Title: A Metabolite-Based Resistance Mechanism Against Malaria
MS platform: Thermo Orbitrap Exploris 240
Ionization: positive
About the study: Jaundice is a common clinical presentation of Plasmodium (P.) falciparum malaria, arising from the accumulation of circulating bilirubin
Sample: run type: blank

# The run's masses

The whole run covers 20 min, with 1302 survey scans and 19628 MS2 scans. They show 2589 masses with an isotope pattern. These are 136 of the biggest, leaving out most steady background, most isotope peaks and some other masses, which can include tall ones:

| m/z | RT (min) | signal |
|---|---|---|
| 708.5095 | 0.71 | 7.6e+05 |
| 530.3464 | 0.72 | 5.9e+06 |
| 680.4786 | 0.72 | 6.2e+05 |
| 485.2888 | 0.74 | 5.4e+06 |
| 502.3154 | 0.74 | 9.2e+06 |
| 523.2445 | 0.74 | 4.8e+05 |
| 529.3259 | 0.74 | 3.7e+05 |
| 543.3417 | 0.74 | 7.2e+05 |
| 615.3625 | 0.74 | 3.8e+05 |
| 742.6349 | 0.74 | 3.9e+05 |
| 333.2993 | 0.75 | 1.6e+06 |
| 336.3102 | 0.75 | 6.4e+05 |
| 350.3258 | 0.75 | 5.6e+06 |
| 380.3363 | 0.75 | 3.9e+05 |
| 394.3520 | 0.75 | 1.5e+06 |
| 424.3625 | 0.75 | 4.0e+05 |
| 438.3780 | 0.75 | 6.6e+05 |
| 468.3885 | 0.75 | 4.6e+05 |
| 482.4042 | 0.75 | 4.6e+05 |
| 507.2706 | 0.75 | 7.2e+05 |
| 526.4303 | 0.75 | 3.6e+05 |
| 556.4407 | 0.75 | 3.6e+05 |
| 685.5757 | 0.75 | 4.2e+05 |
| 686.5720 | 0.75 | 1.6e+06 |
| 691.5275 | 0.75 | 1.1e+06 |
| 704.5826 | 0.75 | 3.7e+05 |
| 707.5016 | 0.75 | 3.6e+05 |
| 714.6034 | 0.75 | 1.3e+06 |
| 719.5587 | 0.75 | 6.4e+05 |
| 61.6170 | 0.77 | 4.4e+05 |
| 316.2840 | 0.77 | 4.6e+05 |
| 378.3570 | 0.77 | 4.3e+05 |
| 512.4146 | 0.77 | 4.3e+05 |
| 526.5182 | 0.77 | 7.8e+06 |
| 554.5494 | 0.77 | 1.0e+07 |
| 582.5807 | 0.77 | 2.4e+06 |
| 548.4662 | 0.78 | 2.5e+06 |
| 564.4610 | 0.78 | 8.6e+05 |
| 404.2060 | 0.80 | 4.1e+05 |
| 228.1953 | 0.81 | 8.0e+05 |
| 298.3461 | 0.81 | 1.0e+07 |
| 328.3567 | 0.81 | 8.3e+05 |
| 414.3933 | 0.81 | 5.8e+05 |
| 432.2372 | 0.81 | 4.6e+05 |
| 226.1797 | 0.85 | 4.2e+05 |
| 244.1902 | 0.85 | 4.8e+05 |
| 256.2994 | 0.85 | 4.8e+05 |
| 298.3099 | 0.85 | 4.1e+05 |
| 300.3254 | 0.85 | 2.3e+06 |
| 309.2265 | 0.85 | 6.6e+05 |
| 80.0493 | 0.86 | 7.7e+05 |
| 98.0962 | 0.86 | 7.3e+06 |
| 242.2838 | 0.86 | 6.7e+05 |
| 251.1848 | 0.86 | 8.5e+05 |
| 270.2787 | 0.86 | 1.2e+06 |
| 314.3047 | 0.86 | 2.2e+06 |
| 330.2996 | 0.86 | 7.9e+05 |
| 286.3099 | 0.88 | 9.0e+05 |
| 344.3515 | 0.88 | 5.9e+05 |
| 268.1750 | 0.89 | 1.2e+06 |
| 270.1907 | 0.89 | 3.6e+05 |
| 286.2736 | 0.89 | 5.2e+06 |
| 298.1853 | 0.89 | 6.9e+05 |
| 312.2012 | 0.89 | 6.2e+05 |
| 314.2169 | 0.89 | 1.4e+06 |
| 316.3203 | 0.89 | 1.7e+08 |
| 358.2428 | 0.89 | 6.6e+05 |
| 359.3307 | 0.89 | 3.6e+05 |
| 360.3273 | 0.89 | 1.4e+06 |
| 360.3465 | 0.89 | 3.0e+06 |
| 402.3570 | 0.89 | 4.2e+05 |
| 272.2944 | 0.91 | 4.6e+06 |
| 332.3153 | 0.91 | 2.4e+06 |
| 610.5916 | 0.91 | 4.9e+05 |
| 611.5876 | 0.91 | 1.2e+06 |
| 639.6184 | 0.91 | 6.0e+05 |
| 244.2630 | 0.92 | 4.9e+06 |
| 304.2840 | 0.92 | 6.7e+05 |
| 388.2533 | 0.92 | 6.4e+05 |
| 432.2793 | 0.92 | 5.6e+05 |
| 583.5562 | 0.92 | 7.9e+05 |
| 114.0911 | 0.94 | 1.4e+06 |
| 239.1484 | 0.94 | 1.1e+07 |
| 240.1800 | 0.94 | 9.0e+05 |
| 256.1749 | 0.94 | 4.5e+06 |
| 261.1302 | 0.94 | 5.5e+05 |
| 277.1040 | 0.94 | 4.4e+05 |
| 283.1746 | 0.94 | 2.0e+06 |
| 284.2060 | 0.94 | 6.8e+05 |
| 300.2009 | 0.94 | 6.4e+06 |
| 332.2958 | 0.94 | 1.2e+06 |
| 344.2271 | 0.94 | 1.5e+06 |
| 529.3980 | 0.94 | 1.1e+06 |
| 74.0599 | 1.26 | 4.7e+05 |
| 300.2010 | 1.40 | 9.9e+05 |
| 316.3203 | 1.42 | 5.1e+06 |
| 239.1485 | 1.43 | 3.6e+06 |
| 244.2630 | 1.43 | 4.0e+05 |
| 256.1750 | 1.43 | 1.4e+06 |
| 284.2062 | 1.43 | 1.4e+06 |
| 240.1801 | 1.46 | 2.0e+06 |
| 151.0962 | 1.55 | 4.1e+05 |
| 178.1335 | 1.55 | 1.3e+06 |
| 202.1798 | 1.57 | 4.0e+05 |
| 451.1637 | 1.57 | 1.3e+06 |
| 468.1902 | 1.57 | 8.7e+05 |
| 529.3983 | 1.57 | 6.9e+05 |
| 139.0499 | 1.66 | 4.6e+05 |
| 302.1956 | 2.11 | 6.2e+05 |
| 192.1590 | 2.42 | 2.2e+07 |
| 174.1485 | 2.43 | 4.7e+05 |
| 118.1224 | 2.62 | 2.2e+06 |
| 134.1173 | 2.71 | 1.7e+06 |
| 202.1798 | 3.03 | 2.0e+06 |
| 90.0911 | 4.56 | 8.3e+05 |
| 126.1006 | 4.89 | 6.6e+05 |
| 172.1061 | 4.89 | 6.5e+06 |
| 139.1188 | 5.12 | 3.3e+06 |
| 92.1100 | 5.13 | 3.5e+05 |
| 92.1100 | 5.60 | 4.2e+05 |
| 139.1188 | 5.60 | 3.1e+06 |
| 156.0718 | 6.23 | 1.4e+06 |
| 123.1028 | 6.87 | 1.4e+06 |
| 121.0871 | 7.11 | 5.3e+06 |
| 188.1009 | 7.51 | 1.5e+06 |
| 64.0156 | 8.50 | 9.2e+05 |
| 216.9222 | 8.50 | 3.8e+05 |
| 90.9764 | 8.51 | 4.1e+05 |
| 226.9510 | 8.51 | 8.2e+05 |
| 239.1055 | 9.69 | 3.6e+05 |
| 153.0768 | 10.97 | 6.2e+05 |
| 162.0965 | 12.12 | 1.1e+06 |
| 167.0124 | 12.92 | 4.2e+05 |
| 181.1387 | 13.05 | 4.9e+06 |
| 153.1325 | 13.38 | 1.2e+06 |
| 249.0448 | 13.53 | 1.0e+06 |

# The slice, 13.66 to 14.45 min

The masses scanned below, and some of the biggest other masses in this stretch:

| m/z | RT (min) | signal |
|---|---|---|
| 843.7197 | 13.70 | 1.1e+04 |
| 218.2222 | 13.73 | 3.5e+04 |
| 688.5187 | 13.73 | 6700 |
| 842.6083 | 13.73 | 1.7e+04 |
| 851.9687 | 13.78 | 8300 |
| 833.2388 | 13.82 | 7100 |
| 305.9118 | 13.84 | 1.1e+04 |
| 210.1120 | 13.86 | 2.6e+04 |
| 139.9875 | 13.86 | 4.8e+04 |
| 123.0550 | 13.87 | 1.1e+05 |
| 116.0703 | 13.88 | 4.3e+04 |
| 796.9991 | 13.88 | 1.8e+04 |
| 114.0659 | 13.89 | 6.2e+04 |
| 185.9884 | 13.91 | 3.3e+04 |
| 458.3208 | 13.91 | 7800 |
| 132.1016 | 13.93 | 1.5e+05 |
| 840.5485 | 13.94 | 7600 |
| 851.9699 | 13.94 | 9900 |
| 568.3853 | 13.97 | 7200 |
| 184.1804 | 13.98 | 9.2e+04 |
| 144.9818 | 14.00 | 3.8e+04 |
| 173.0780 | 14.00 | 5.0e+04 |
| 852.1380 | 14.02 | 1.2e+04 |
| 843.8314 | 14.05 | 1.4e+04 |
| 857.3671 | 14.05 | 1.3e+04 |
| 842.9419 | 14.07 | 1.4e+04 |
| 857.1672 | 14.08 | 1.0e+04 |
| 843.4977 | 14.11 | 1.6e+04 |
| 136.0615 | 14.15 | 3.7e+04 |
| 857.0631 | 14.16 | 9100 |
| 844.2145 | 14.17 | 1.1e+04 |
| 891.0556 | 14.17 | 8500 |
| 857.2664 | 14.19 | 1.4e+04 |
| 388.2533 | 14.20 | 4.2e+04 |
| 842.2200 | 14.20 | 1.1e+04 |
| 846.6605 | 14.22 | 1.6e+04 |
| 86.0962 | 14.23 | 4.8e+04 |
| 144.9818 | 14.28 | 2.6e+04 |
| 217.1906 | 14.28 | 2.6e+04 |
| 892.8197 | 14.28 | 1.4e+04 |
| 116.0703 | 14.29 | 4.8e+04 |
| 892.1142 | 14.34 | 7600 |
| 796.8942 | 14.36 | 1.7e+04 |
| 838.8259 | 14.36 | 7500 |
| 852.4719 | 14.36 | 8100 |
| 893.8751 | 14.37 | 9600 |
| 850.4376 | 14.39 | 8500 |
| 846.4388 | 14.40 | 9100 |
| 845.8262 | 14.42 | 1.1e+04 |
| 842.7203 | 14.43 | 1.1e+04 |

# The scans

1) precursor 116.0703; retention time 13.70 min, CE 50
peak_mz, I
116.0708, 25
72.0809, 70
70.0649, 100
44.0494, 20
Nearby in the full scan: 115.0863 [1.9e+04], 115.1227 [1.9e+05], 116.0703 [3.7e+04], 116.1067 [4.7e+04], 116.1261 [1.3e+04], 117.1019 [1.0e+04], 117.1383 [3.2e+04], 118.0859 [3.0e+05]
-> Likely formula C5H9NO2 ([M+H]+, ion C5H10NO2+). Estimated probability 0.73. The spectrum may be mixed.
Peaks: 44.0494: C2H6N+ (C3H4O2 lost); 70.0649: C4H8N+ (CH2O2 lost); 72.0809: C4H10N+ (CO2 lost); 116.0708: precursor

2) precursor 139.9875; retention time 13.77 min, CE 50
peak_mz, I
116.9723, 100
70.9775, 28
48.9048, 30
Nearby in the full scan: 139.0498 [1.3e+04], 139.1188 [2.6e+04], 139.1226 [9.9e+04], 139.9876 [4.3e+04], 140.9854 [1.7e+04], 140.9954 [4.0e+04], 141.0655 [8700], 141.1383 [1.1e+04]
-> Likely inorganic or metal-containing ion. A better scan would help confirm this. Estimated probability 0.78.

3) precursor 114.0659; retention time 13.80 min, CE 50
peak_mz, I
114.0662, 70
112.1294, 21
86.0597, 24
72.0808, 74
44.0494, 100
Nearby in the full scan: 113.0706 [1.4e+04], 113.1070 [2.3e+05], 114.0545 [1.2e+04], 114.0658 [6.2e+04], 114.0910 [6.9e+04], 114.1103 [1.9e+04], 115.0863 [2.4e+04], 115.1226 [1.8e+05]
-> Likely formula C4H7N3O ([M+H]+, ion C4H8N3O+). The spectrum may be mixed.

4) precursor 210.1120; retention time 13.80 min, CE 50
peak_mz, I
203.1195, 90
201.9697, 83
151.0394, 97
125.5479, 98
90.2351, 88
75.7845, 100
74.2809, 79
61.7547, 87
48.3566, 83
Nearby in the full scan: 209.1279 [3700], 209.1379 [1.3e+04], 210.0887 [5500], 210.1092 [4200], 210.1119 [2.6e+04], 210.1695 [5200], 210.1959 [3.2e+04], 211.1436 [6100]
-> Tentative composition C11H16NO3+. Much of the strong signal is not assigned to this ion. The spectrum may be mixed.

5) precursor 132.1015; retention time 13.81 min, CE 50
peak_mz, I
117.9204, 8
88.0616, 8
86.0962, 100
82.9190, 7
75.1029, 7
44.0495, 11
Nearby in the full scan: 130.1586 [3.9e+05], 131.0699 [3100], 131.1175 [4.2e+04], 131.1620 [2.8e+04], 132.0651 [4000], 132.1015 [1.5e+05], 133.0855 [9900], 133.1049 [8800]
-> Likely formula C6H13NO2 ([M+H]+, ion C6H14NO2+). Estimated probability 0.81.
Candidates for C6H13NO2 [M+H]+, with the chance of each: Isoleucine, CCC(C)C(N)C(=O)O: 6%; Leucine, CC(C)CC(N)C(=O)O: 5%; not listed: 89%
Peaks: 44.0495: C2H6N+ (C4H8O2 lost); 86.0962: C5H12N+ (CH2O2 lost)

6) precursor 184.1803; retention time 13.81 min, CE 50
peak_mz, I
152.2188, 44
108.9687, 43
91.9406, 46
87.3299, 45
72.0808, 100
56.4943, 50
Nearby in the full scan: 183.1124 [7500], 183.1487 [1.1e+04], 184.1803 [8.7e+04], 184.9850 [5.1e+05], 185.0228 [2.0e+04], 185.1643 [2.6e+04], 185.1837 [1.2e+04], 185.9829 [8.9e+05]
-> Composition C10H22N3+; not identified further. A better scan would help confirm this. Much of the strong signal is not assigned to this ion.

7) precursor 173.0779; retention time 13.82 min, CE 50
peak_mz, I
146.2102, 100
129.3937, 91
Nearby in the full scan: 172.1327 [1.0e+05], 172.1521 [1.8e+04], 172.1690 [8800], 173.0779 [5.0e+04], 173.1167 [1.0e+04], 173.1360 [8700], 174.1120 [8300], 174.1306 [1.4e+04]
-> Tentative composition C6H14NaO4+. Another ion of the same compound would help confirm this. Much of the strong signal is not assigned to this ion.

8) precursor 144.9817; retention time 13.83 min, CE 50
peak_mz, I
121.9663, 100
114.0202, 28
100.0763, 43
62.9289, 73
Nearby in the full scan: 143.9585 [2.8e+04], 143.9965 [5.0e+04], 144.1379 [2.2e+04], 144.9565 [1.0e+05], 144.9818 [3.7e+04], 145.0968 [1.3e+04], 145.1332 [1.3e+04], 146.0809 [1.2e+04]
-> Likely inorganic or metal-containing ion. Estimated probability 0.65. The spectrum may be mixed.

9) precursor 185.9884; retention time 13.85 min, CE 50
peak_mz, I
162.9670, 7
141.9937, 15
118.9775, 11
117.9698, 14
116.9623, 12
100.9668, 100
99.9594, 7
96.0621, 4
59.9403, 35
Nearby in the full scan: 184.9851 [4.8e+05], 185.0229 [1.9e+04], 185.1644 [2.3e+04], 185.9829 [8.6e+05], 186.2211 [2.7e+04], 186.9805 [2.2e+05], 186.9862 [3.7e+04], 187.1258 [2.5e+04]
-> Likely inorganic or metal-containing ion. Estimated probability 0.80. The spectrum may be mixed.

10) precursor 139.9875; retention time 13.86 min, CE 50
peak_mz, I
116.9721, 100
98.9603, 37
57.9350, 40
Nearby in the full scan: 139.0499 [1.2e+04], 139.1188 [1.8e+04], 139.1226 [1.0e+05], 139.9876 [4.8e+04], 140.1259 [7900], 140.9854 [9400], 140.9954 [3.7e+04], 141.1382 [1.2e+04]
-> Likely inorganic or metal-containing ion. Estimated probability 0.80.

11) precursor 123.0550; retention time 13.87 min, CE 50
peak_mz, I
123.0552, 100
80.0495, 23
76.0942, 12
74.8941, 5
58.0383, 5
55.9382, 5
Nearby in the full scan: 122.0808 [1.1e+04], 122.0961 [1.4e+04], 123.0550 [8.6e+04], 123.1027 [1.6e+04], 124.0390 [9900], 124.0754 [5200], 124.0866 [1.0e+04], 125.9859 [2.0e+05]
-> Tentative composition C6H7N2O+.

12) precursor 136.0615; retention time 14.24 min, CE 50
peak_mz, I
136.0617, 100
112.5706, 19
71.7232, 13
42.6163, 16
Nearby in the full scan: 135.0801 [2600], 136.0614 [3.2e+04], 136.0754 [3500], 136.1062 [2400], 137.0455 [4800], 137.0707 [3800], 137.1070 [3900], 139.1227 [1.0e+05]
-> Composition C5H6N5+; not identified further. A better scan would help confirm this.

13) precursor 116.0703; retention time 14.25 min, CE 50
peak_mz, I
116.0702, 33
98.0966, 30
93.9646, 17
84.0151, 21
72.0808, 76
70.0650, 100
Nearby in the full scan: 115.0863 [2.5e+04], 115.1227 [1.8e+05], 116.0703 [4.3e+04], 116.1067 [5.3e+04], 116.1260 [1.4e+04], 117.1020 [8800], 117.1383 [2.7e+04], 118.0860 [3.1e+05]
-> Likely formula C5H9NO2 ([M+H]+, ion C5H10NO2+). Estimated probability 0.85. The spectrum may be mixed.
Peaks: 70.0650: C4H8N+ (CH2O2 lost); 72.0808: C4H10N+ (CO2 lost); 116.0702: precursor

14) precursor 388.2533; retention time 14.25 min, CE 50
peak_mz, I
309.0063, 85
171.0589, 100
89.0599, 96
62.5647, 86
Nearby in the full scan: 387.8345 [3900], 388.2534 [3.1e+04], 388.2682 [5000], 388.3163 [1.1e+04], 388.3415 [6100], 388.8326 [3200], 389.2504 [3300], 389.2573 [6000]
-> Tentative composition C16H38NO9+. A better scan would help confirm this. Much of the strong signal is not assigned to this ion.

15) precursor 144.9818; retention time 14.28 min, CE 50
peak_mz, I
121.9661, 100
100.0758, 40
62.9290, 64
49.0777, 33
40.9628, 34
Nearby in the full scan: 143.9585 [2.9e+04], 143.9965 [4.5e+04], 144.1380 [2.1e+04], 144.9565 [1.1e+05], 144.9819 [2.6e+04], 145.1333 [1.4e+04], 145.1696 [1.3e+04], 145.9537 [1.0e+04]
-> Likely inorganic or metal-containing ion. Estimated probability 0.65. The spectrum may be mixed.

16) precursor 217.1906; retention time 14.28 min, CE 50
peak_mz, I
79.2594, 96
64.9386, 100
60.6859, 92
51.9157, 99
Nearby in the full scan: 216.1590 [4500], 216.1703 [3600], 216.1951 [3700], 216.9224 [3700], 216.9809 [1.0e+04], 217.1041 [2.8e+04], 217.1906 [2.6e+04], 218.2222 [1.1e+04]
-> Tentative composition C11H25N2O2+. Another ion of the same compound would help confirm this. Much of the strong signal is not assigned to this ion. The spectrum may be mixed.

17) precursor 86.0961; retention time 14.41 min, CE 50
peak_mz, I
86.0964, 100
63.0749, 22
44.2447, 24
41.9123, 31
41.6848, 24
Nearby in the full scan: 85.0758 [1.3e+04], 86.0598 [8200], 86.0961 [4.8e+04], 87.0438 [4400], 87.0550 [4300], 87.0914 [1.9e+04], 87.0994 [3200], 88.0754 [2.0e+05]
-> Composition C5H12N+; not identified further. A better scan would help confirm this. Much of the strong signal is not assigned to this ion.

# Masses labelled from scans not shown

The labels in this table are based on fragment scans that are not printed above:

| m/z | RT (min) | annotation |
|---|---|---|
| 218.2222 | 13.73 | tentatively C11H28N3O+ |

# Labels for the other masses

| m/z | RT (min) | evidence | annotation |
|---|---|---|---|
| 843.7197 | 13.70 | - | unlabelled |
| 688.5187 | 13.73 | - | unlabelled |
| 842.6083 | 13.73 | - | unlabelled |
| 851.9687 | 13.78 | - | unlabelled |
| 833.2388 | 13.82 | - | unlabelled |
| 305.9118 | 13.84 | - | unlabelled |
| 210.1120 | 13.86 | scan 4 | tentatively C11H16NO3+ (the spectrum may be mixed) |
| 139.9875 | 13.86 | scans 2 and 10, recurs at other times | probably an inorganic or metal-containing ion (perhaps background, or a peak's tail) |
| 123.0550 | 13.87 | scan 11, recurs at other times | tentatively C6H7N2O+ (perhaps background, or a peak's tail) |
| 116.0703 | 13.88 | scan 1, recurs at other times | probably C5H9NO2 [M+H]+ (the spectrum may be mixed) (perhaps background, or a peak's tail) |
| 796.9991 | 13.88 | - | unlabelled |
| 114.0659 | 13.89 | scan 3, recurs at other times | probably C4H7N3O [M+H]+ (the spectrum may be mixed) (perhaps background, or a peak's tail) |
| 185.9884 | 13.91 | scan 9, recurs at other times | probably an inorganic or metal-containing ion (perhaps background, or a peak's tail) |
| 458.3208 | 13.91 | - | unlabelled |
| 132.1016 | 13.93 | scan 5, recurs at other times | probably C6H13NO2 [M+H]+ (perhaps background, or a peak's tail) |
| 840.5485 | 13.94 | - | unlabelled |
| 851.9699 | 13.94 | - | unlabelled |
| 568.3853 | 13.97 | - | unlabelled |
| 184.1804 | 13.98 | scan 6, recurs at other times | probably C10H22N3+ (the spectrum may be mixed) (perhaps background, or a peak's tail) |
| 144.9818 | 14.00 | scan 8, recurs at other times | probably an inorganic or metal-containing ion (perhaps background, or a peak's tail) |
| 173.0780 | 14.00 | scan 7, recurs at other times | tentatively C6H14NaO4+ (the spectrum may be mixed) (perhaps background, or a peak's tail) |
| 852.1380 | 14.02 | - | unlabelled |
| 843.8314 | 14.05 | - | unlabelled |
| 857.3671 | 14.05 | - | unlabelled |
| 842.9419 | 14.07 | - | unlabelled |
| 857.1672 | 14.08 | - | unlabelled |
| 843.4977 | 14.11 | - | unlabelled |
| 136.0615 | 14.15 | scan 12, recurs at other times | probably C5H6N5+ (perhaps background, or a peak's tail) |
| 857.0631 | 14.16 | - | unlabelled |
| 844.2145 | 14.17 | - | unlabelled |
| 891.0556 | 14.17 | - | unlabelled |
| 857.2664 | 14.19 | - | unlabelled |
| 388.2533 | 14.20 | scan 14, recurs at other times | tentatively C16H38NO9+ (the spectrum may be mixed) (perhaps background, or a peak's tail) |
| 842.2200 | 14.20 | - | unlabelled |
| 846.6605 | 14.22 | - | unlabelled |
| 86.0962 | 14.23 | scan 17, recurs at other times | probably C5H12N+ (the spectrum may be mixed) (perhaps background, or a peak's tail) |
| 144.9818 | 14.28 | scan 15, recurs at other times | probably an inorganic or metal-containing ion (perhaps background, or a peak's tail) |
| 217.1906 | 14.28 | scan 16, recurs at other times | tentatively C11H25N2O2+ (the spectrum may be mixed) (perhaps background, or a peak's tail) |
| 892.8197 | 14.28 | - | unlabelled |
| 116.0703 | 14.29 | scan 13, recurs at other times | probably C5H9NO2 [M+H]+ (the spectrum may be mixed) (perhaps background, or a peak's tail) |
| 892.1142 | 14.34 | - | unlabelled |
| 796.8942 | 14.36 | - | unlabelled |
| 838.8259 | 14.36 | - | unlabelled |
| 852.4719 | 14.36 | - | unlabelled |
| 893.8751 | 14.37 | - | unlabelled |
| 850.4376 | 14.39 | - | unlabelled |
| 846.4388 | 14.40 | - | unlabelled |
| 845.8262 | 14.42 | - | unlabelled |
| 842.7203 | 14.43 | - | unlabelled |